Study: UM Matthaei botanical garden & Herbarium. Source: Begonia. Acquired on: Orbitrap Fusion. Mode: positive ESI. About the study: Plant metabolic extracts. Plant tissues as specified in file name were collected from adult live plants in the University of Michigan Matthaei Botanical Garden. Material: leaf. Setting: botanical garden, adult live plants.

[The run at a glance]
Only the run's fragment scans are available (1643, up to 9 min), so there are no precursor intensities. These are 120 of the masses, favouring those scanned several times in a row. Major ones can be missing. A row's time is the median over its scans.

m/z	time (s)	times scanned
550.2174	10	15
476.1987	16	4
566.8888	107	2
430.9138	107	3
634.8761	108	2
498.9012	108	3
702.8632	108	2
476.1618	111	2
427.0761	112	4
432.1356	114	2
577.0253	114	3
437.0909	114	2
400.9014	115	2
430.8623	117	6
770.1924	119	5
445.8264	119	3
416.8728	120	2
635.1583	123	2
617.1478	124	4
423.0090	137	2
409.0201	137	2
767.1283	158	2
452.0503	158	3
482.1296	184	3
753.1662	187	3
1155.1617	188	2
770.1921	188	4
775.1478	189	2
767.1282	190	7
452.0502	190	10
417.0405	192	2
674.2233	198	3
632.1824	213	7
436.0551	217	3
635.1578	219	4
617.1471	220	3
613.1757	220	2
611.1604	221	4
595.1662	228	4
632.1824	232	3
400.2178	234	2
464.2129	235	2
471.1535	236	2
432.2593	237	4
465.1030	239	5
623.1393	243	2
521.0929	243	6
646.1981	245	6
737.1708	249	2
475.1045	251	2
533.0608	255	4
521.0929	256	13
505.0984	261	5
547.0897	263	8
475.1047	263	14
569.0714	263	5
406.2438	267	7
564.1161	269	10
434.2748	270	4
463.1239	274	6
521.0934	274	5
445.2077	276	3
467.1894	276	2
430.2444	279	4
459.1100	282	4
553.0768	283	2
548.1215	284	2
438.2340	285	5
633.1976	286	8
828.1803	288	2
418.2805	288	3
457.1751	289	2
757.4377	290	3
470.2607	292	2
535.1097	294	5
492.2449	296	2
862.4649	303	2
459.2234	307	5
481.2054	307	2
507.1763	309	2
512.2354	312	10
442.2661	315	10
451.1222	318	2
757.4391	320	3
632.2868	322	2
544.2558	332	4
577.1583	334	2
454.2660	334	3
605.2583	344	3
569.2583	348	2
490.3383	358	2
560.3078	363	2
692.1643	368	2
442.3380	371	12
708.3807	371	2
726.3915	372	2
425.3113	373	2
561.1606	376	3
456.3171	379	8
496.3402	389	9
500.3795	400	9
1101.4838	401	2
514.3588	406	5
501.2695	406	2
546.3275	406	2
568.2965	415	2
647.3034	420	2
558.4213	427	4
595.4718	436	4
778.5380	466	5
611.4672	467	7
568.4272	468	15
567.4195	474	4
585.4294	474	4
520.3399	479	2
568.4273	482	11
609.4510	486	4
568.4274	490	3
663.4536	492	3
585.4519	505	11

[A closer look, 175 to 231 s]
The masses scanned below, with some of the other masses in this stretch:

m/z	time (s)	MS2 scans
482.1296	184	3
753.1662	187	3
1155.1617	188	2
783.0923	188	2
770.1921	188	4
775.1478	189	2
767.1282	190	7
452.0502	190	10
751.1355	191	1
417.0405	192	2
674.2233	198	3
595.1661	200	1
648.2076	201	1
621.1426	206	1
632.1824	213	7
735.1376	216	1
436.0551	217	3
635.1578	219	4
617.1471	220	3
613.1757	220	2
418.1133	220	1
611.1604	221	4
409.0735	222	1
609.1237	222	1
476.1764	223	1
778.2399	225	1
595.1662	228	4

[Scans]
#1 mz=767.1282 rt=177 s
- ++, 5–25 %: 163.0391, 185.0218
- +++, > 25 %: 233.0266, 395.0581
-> Ion formula C30H32NaO22+; adduct and structure open. Class: Organooxygen compounds.

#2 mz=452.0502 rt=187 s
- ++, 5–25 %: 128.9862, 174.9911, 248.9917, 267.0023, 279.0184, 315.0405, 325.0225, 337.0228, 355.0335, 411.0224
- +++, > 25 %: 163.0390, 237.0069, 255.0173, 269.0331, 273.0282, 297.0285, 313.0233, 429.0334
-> Reads as metal adduct ion.

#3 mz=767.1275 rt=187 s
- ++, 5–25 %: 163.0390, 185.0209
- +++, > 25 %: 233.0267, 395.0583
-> Ion formula C30H32NaO22+; adduct and structure open. Class: Organooxygen compounds.

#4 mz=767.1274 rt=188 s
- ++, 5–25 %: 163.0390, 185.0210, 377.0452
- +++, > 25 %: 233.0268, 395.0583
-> Ion formula C30H32NaO22+; adduct and structure open. Class: Organooxygen compounds.

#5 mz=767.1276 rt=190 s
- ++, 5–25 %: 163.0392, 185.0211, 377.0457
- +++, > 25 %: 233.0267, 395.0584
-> Ion formula C30H32NaO22+; adduct and structure open. Class: Organooxygen compounds.

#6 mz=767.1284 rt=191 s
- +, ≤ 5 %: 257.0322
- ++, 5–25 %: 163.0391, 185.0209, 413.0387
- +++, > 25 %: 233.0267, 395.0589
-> Ion formula C30H32NaO22+; adduct and structure open. Class: Organooxygen compounds.

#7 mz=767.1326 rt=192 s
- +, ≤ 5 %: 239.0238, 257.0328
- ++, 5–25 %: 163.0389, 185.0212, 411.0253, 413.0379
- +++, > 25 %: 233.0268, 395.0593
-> Ion formula C30H32NaO22+; adduct and structure open. Class: Organooxygen compounds.

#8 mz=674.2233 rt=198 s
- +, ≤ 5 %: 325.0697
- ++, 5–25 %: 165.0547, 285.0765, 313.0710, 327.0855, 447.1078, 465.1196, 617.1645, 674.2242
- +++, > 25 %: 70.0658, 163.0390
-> Candidate ion formulas, none certain: C36H36NO12+, score 0.50. Small ions: 70.0658 C4H8N+. Often a marker: 70.0658 (proline immonium); isomers are possible.

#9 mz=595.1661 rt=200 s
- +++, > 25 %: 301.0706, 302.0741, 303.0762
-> Ion formula C27H31O15+; adduct and structure open.

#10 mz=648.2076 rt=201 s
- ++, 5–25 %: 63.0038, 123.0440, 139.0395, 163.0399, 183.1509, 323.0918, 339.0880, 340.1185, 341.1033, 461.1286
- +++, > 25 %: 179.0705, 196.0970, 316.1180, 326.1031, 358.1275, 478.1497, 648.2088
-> Ion C34H34NO12+, likely [M+H]+ of C34H33NO12; structure open.

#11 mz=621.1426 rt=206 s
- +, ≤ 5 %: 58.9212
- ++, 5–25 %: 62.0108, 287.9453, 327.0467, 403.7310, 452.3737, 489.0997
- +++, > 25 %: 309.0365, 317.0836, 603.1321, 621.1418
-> Ion C26H30NaO16+, likely [M+Na]+ of C26H30O16; structure open.

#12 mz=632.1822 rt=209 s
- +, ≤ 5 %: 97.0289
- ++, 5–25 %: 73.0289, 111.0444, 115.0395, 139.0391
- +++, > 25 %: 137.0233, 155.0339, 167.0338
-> Ion C26H34NO17+, likely [M+NH4]+ of C26H30O17; structure open.

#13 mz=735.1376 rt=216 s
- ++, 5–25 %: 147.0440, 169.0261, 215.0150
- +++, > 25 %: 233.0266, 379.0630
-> Ion formula C30H32NaO20+; adduct and structure open.

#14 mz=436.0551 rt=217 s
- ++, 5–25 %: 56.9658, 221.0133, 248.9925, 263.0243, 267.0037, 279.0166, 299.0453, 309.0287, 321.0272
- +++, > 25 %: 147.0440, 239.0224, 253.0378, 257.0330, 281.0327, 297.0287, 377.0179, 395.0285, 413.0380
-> Reads as metal adduct ion.

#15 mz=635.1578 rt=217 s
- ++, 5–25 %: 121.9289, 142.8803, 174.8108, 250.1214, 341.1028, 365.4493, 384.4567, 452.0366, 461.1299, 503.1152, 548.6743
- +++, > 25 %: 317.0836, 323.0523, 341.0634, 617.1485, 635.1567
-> Ion C27H32NaO16+, likely [M+Na]+ of C27H32O16; structure open.

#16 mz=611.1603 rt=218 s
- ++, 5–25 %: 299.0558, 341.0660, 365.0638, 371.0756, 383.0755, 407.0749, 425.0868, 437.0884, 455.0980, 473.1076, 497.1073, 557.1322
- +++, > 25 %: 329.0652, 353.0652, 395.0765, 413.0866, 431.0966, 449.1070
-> Ion formula C27H31O16+; adduct and structure open.

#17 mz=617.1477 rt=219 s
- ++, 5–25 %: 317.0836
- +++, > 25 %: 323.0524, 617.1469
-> Ion formula C27H30NaO15+; adduct and structure open.
Candidates for C27H30O15 [M+Na]+, with the chance of each: Tectorigenin 7-O-xylosylglucoside, COc1c(OC2OC(COC3OCC(O)C(O)C3O)C(O)C(O)C2O)cc2occ(-c3ccc(O)cc3)c(=O)c2c1O 0.06; COc1c(OC2OC(COC3OCC(O)(CO)C3O)C(O)C(O)C2O)cc2occ(-c3ccc(O)cc3)c(=O)c2c1O 0.06; COc1ccc(-c2cc(=O)c3c(O)c(OC4OC(COC5OCC(O)C(O)C5O)C(O)C(O)C4O)c(O)cc3o2)cc1 0.06; something else 0.82

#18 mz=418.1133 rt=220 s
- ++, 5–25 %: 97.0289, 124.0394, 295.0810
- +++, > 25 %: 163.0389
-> Ion formula probably C20H20NO9+. This ion alone may not settle the call.

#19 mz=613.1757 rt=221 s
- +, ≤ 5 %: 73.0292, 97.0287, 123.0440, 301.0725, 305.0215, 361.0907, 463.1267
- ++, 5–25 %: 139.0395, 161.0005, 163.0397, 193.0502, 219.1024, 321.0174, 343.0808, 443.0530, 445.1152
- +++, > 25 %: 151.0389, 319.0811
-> Elutes with scan 15, and together they fit one molecule, C27H32O16, as [M+Na]+ there and [M+H]+ here. So this ion is probably C27H33O16+.

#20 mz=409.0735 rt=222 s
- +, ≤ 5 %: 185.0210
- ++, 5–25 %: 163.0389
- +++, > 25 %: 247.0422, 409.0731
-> Ion C16H18NaO11+, likely [M+Na]+ of C16H18O11; structure open. Class: Organooxygen compounds.

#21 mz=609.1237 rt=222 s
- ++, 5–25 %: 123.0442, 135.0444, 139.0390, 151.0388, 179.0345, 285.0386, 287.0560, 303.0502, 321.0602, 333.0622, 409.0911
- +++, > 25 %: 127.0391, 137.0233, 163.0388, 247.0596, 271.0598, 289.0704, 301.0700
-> Ion C30H25O14+, likely [M+H]+ of C30H24O14; structure open. Class: Flavonoids.

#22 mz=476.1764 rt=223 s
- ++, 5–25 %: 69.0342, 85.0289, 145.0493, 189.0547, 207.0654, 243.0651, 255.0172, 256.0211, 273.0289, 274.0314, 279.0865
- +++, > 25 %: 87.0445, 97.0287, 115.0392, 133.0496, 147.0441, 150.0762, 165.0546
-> Ion formula C20H30NO12+; adduct and structure open.

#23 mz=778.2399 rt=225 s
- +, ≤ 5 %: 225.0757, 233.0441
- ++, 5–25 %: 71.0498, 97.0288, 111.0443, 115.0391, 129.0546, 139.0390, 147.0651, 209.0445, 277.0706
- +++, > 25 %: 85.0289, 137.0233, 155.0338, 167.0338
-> Ion C32H44NO21+, likely [M+NH4]+ of C32H40O21; structure open.

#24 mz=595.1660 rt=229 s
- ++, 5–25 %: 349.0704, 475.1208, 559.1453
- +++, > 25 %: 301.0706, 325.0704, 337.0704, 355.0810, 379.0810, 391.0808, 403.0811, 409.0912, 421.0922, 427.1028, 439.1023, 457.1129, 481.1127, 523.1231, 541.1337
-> [M+H]+ of Vicenin 2 (C27H30O15); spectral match. O=c1cc(-c2ccc(O)cc2)oc2c(C3OC(CO)C(O)C(O)C3O)c(O)c(C3OC(CO)C(O)C(O)C3O)c(O)c12. Compound class: Flavonoids.

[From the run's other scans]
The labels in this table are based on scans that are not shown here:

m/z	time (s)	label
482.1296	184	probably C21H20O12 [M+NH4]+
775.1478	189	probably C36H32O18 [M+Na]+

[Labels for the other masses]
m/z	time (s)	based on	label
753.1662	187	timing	probably [M+H]+ of the molecule that gives 775.1478 (C36H32O18)
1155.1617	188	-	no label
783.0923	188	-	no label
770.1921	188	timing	probably [M+NH4]+ of the molecule that gives 775.1478 (C36H32O18)
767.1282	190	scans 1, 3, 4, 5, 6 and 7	C30H32NaO22+
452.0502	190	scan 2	probably a metal adduct ion
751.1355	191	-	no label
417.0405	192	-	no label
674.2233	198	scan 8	no label
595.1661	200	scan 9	C27H31O15+
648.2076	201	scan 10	probably C34H33NO12 [M+H]+
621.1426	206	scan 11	probably C26H30O16 [M+Na]+
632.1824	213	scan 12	probably C26H30O17 [M+NH4]+
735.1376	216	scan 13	C30H32NaO20+
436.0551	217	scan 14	probably a metal adduct ion
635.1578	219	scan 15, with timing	probably [M+Na]+ of the molecule that gives 613.1757 (C27H32O16)
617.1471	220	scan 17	C27H30NaO15+
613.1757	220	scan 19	probably C27H32O16 [M+H]+
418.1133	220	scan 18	tentatively C20H20NO9+
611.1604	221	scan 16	C27H31O16+
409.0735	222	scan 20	probably C16H18O11 [M+Na]+
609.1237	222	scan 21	probably C30H24O14 [M+H]+
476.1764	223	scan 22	C20H30NO12+
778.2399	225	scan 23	probably C32H40O21 [M+NH4]+
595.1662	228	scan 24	putatively Vicenin 2, C27H30O15 [M+H]+

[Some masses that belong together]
- At 189 s, 3 masses probably come from one molecule, C36H32O18: 775.1478 [M+Na]+, 753.1662 [M+H]+ and 770.1921 [M+NH4]+.
- At 220 s, 2 masses probably come from one molecule, C27H32O16: 613.1757 [M+H]+ and 635.1578 [M+Na]+.